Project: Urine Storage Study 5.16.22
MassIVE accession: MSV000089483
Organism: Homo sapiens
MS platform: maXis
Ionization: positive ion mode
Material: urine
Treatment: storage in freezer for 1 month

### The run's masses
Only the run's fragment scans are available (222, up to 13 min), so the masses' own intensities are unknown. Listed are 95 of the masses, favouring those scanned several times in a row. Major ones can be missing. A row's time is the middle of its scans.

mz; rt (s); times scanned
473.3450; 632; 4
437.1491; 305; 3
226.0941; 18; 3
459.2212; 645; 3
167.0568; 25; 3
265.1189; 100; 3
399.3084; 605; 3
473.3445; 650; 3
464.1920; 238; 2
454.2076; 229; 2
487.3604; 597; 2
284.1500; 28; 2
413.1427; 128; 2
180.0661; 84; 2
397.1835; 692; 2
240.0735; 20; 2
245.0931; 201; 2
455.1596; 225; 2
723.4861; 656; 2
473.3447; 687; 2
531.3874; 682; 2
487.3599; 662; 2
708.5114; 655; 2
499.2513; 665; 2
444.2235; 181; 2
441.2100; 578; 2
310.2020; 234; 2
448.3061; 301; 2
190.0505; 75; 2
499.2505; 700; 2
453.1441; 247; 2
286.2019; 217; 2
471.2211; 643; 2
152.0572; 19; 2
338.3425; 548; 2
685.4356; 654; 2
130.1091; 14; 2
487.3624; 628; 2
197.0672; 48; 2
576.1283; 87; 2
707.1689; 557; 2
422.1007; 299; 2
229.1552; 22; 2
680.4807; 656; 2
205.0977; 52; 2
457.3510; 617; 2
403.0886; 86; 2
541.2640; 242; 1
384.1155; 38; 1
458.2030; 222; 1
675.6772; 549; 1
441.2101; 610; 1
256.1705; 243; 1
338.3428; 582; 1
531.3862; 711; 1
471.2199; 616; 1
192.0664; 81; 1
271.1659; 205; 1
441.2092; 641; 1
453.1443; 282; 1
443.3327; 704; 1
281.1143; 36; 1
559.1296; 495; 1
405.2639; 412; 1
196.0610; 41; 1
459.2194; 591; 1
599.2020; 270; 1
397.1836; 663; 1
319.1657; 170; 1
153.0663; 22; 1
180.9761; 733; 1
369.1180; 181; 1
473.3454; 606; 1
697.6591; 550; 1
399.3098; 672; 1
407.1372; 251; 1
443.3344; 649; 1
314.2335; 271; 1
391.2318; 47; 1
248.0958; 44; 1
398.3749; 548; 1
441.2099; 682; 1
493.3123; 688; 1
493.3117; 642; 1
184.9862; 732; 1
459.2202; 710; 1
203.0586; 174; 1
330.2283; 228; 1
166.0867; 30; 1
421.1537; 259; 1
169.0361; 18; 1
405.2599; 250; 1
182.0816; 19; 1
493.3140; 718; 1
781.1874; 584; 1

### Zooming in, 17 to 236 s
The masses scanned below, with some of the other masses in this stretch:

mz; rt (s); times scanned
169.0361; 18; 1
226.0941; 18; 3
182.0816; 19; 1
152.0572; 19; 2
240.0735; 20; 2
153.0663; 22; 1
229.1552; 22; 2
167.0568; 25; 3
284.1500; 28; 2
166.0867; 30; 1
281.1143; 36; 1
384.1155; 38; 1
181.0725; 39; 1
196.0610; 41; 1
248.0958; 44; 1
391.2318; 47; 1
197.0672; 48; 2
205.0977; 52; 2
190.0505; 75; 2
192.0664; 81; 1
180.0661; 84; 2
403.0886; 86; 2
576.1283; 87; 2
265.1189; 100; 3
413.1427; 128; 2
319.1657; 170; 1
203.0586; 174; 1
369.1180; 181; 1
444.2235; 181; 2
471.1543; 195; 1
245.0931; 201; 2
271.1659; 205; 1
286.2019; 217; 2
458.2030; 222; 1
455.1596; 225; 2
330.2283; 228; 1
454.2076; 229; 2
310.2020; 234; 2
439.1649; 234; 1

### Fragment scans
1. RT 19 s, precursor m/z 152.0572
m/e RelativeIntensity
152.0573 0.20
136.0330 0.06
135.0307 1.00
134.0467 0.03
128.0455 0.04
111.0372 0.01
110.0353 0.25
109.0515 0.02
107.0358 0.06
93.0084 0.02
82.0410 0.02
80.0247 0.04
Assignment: Putatively guanine (C5H5N5O, [M+H]+): Nc1nc(=O)c2[nH]cnc2[nH]1 Alternative with the same formula: Isoguanine (Nc1nc(=O)[nH]c2nc[nH]c12). Compound class: Organoheterocyclic compounds / Imidazopyrimidines.
Peaks:
152.0573 C5H6N5O+ precursor
135.0307 C5H3N4O+
134.0467 C5H4N5+
110.0353 C4H4N3O+
109.0515 C4H5N4+

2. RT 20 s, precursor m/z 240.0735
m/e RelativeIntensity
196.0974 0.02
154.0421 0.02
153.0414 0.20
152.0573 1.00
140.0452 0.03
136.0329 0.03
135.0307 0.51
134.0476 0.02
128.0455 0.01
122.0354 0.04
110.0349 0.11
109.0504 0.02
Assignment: Level 3: C8H9N5O4 | [M+H]+ | 9-Carboxymethoxymethylguanine or isomer | OC(=O)COCn1cnc2c(=O)nc(N)[nH]c21.
Peaks:
152.0573 C5H6N5O+
135.0307 C5H3N4O+
122.0354 C5H4N3O+
110.0349 C4H4N3O+

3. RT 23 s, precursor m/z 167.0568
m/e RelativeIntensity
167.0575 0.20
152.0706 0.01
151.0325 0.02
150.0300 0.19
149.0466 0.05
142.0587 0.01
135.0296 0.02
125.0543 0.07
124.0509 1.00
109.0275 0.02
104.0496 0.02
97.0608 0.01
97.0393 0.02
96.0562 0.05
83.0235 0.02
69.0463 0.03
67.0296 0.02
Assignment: Likely formula C6H6N4O2 ([M+H]+, ion C6H7N4O2+).
Possible structures for C6H6N4O2 [M+H]+ (probability):
12% 7-methylxanthine, Cn1cnc2nc(O)nc(O)c21
5% Cn1c(O)nc(O)c2ncnc1-2 (in silico)
83% none of these
Peaks:
167.0575 C6H7N4O2+ precursor
150.0300 C6H4N3O2+
149.0466 C6H5N4O+
124.0509 C5H6N3O+
96.0562 C4H6N3+

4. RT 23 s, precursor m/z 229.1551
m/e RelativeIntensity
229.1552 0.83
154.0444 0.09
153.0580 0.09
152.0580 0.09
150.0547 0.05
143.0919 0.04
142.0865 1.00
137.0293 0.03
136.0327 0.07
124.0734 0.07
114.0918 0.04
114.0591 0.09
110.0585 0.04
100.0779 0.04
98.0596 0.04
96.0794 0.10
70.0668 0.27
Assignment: [M]+ of C11H21N2O3; best candidate, uncertain: Tmap, CC(C(=O)N1CCCC1C(=O)[O-])[N+](C)(C)C. This scan alone may not settle the call.
Possible structures for C11H20N2O3 [M]+ (probability):
63% Tmap, CC(C(=O)N1CCCC1C(=O)[O-])[N+](C)(C)C
37% none of these
Peaks:
229.1552 C11H21N2O3+ precursor
142.0865 C7H12NO2+
114.0918 C6H12NO+

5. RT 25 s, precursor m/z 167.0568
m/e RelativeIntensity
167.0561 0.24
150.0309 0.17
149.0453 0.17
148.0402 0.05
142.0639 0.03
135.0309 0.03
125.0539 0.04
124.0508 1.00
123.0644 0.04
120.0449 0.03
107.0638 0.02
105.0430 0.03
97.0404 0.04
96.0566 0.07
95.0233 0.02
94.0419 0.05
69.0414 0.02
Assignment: Likely formula C6H6N4O2 ([M+H]+, ion C6H7N4O2+).
Possible structures for C6H6N4O2 [M+H]+ (probability):
12% 7-methylxanthine, Cn1cnc2nc(O)nc(O)c21
5% Cn1c(O)nc(O)c2ncnc1-2 (in silico)
83% none of these
Peaks:
167.0561 C6H7N4O2+ precursor
150.0309 C6H4N3O2+
149.0453 C6H5N4O+
124.0508 C5H6N3O+
97.0404 C4H5N2O+
96.0566 C4H6N3+

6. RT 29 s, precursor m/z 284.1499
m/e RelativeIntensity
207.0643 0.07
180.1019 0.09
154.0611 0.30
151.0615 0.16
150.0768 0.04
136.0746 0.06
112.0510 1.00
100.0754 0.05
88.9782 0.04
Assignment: Low-mass fragments fit 112.0510 C4H6N3O+. No confident formula. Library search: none.

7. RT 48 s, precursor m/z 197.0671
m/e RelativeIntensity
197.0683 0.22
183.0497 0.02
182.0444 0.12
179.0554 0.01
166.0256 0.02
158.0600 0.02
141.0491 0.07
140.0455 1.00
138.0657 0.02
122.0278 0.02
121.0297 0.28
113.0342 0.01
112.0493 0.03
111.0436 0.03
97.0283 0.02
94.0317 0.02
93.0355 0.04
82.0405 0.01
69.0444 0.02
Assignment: [M+H]+ of C7H8N4O3; best candidate, uncertain: 1,7-dimethyluric acid, Cn1c(=O)[nH]c2[nH]c(=O)n(C)c2c1=O. Class: Imidazopyrimidines.
Possible structures for C7H8N4O3 [M+H]+ (probability):
62% 1,7-dimethyluric acid, Cn1c(=O)[nH]c2[nH]c(=O)n(C)c2c1=O
4% 1,3-dimethyluric acid, Cn1c(=O)c2[nH]c(=O)[nH]c2n(C)c1=O
34% none of these
Peaks:
197.0683 C7H9N4O3+ precursor
182.0444 C6H6N4O3+•
140.0455 C5H6N3O2+

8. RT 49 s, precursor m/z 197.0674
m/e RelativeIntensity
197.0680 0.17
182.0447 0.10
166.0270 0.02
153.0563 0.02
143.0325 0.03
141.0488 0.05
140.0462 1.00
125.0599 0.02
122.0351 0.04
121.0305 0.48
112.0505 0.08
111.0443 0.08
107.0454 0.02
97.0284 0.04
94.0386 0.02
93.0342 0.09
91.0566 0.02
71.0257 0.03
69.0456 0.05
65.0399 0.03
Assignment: [M+H]+ of C7H8N4O3; best candidate, uncertain: 1,7-dimethyluric acid, Cn1c(=O)[nH]c2[nH]c(=O)n(C)c2c1=O. Class: Imidazopyrimidines.
Possible structures for C7H8N4O3 [M+H]+ (probability):
63% 1,7-dimethyluric acid, Cn1c(=O)[nH]c2[nH]c(=O)n(C)c2c1=O
4% 1,3-dimethyluric acid, Cn1c(=O)c2[nH]c(=O)[nH]c2n(C)c1=O
33% none of these
Peaks:
197.0680 C7H9N4O3+ precursor
182.0447 C6H6N4O3+•
140.0462 C5H6N3O2+
112.0505 C4H6N3O+
69.0456 C3H5N2+

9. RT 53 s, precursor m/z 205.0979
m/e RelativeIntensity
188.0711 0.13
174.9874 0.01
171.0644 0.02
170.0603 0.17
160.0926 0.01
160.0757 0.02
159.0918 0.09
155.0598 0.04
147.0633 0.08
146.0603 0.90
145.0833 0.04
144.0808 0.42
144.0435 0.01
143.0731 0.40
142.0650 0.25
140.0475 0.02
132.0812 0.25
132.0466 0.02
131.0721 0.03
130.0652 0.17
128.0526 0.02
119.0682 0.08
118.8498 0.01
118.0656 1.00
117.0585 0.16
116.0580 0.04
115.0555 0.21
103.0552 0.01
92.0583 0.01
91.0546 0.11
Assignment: [M+H]+ of Tryptophan (C11H12N2O2); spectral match. NC(Cc1c[nH]c2ccccc12)C(=O)O. Belongs to Organoheterocyclic compounds > Indoles and derivatives.
Peaks:
188.0711 C11H10NO2+
170.0603 C11H8NO+
159.0918 C10H11N2+ tryptophan immonium
146.0603 C9H8NO+
144.0808 C10H10N+
143.0731 C10H9N+•
142.0650 C10H8N+
132.0812 C9H10N+ from *Cc1c[nH]c2ccccc12
130.0652 C9H8N+ indolylmethyl (quinolinium)
118.0656 C8H8N+ from *c1c[nH]c2ccccc12
117.0585 C8H7N+•
115.0555 C9H7+
91.0546 C7H7+

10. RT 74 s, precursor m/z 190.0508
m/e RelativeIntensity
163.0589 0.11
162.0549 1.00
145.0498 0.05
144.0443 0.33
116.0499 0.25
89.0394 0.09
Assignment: [M+H]+ of C10H7NO3, probably Kynurenic acid, O=C(O)c1cc(=O)c2ccccc2[nH]1. Class: Quinolines and derivatives.
Possible structures for C10H7NO3 [M+H]+ (probability):
80% Kynurenic acid, O=C(O)c1cc(=O)c2ccccc2[nH]1
5% 8-hydroxy-2-quinolinecarboxylic acid, O=C(O)c1ccc2cccc(O)c2n1
15% none of these
Peaks:
162.0549 C9H8NO2+
144.0443 C9H6NO+
116.0499 C8H6N+
89.0394 C7H5+

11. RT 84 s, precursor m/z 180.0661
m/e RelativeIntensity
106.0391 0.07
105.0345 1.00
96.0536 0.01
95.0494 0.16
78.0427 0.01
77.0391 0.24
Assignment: Composition C9H10NO3+; not identified further. Class: Benzene and substituted derivatives.
Peaks:
105.0345 C7H5O+
95.0494 C6H7O+
77.0391 C6H5+

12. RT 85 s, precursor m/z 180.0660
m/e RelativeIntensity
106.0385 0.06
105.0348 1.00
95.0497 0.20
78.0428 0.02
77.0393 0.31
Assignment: Composition C9H10NO3+; not identified further. Another ion of the same compound would help confirm this.

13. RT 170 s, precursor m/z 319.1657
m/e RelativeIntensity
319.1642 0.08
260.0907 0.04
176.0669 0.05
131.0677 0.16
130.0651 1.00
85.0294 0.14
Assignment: [M+H]+ of C17H22N2O4; best candidate, uncertain: C[N+](C)(C)CC(CC(=O)[O-])OC(=O)Cc1c[nH]c2ccccc12. Class: Indoles and derivatives.
Possible structures for C17H22N2O4 [M+H]+ (probability):
64% C[N+](C)(C)CC(CC(=O)[O-])OC(=O)Cc1c[nH]c2ccccc12
36% none of these
Peaks:
319.1642 C17H23N2O4+ precursor
130.0651 C9H8N+
85.0294 C4H5O2+

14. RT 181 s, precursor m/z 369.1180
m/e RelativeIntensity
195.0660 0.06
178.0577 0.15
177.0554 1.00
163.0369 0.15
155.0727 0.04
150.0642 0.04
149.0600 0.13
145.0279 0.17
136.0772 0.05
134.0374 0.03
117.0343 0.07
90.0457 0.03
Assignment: [M+H]+ of C17H20O9; best candidate, uncertain: 3-O-Feruloylquinic acid, COc1cc(C=CC(=O)OC2CC(O)(C(=O)O)CC(O)C2O)ccc1O. Class: Organooxygen compounds.
Possible structures for C17H20O9 [M+H]+ (probability):
67% 3-O-Feruloylquinic acid, COc1cc(C=CC(=O)OC2CC(O)(C(=O)O)CC(O)C2O)ccc1O
8% COc1ccc(C=CC(=O)OC2CC(O)(C(=O)O)CC(O)C2O)cc1O
4% 4-Feruloylquinic acid, COc1cc(C=CC(=O)OC2C(O)CC(O)(C(=O)O)CC2O)ccc1O
21% none of these
Peaks:
195.0660 C10H11O4+
177.0554 C10H9O3+
149.0600 C9H9O2+
145.0279 C9H5O2+
117.0343 C8H5O+

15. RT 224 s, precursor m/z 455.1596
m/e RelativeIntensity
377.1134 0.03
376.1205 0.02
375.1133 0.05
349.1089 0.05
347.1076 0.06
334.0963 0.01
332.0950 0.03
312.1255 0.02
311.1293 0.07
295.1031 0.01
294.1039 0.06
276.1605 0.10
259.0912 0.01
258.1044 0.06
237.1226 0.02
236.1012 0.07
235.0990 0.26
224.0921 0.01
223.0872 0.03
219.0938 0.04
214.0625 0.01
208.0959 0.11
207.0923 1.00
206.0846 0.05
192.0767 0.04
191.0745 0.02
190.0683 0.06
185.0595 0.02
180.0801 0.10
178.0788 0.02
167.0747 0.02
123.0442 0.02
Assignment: Likely formula C22H23ClN6O3 ([M+H]+, ion C22H24ClN6O3+). Class: Azoles.
Possible structures for C22H23ClN6O3 [M+H]+ (probability):
17% CC(O)CC(O)c1nc(Cl)c(CO)n1Cc1ccc(-c2ccccc2-c2nn[nH]n2)cc1 (in silico)
83% none of these
Peaks:
375.1133 C20H16ClN6+
347.1076 C20H16ClN4+
311.1293 C20H15N4+
294.1039 C20H12N3+
276.1605 C16H22NO3+
235.0990 C14H11N4+
219.0938 C14H16Cl+
207.0923 C14H11N2+
192.0767 C9H10N3O2+
180.0801 C7H15ClNO2+

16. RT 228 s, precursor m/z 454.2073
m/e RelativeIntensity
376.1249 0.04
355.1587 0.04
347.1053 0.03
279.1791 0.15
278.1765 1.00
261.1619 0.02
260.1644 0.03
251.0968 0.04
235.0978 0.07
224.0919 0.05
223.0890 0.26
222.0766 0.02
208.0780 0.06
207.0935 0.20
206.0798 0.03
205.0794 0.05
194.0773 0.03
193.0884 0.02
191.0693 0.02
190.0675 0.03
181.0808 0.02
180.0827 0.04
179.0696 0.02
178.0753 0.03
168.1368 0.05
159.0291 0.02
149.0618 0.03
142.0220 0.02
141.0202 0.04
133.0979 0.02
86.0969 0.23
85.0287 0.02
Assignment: Likely formula C22H31NO9 ([M+H]+, ion C22H32NO9+). This scan alone may not settle the call.
Possible structures for C22H31NO9 [M+H]+ (probability):
7% O=C(O)C1OC(Oc2cc(CCCCC(=O)N3CCCCC3)ccc2O)C(O)C(O)C1O (in silico)
6% O=C(O)C1OC(Oc2ccc(CCCCC(=O)N3CCCCC3)cc2O)C(O)C(O)C1O (in silico)
87% none of these
Peaks:
278.1765 C16H24NO3+
235.0978 C13H15O4+
86.0969 C5H12N+

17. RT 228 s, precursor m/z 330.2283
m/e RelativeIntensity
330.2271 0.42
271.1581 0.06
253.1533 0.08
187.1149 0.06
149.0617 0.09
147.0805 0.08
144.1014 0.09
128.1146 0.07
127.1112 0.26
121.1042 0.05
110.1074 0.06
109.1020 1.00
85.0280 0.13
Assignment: Composition C17H32NO5+; not identified further. This scan alone may not settle the call.
Peaks:
330.2271 C17H32NO5+ precursor
147.0805 C10H11O+
144.1014 C7H14NO2+
127.1112 C8H15O+
109.1020 C8H13+
85.0280 C4H5O2+

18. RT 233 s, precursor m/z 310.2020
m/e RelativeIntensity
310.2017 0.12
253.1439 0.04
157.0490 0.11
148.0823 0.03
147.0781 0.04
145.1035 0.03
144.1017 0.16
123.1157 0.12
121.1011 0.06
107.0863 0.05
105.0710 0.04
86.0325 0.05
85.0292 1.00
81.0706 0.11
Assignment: A weak lead: CAR 10:3, C17H27NO4, [M+H]+.
Peaks:
310.2017 C17H28NO4+ precursor
253.1439 C14H21O4+
157.0490 C7H9O4+
144.1017 C7H14NO2+
121.1011 C9H13+
107.0863 C8H11+
85.0292 C4H5O2+
81.0706 C6H9+

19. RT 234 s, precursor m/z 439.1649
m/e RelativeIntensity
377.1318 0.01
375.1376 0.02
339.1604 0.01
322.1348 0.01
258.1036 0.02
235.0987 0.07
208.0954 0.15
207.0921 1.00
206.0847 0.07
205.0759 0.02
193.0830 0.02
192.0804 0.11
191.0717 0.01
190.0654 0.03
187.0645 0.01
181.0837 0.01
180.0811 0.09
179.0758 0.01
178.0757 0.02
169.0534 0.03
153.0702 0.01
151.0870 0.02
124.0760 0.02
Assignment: [M+H]+ of C22H23ClN6O2; a weak lead is CC(O)CCc1nc(Cl)c(CO)n1Cc1ccc(-c2ccccc2-c2nn[nH]n2)cc1 or something close to it.
Possible structures for C22H23ClN6O2 [M+H]+ (probability):
41% CC(O)CCc1nc(Cl)c(CO)n1Cc1ccc(-c2ccccc2-c2nn[nH]n2)cc1
6% CCCC(O)c1nc(Cl)c(CO)n1Cc1ccc(-c2ccccc2-c2nn[nH]n2)cc1
53% none of these
Peaks:
235.0987 C14H11N4+
207.0921 C14H11N2+
192.0804 C14H10N+
180.0811 C13H10N+

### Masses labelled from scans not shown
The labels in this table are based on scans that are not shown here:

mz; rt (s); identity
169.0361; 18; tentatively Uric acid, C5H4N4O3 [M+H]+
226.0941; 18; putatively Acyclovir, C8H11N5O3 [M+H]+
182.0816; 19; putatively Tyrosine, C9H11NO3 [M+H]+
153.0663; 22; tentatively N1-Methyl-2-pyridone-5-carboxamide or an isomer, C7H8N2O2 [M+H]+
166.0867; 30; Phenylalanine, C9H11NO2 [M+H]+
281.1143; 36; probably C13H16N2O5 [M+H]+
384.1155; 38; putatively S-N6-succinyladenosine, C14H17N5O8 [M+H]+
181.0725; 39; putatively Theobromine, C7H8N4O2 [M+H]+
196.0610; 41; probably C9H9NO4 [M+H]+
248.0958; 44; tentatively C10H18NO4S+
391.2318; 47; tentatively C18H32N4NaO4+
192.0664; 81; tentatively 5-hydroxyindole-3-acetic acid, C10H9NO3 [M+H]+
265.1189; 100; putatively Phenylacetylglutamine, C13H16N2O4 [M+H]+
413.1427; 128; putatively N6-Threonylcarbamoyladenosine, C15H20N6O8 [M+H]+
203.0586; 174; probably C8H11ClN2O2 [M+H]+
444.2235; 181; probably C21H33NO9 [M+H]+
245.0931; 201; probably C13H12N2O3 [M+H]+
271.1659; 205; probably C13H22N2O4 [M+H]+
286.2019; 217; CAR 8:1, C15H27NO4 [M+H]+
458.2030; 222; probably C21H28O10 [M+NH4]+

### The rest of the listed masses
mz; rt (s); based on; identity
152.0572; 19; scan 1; putatively guanine or an isomer, C5H5N5O [M+H]+
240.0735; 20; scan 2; tentatively 9-Carboxymethoxymethylguanine or an isomer, C8H9N5O4 [M+H]+
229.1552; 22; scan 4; tentatively Tmap, C11H21N2O3 [M]+
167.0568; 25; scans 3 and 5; probably C6H6N4O2 [M+H]+
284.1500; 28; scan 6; no label
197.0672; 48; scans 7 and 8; tentatively 1,7-dimethyluric acid, C7H8N4O3 [M+H]+
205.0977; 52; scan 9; putatively Tryptophan, C11H12N2O2 [M+H]+
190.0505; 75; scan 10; likely Kynurenic acid, C10H7NO3 [M+H]+
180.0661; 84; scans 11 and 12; C9H10NO3+
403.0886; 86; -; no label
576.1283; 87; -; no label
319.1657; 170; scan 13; tentatively C[N+](C)(C)CC(CC(=O)[O-])OC(=O)Cc1c[nH]c2ccccc12, C17H22N2O4 [M+H]+
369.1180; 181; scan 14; tentatively 3-O-Feruloylquinic acid, C17H20O9 [M+H]+
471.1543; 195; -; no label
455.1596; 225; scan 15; probably C22H23ClN6O3 [M+H]+
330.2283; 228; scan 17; probably C17H32NO5+
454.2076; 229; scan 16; probably C22H31NO9 [M+H]+
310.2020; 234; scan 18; tentatively CAR 10:3, C17H27NO4 [M+H]+
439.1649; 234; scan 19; tentatively CC(O)CCc1nc(Cl)c(CO)n1Cc1ccc(-c2ccccc2-c2nn[nH]n2)cc1 or an isomer, C22H23ClN6O2 [M+H]+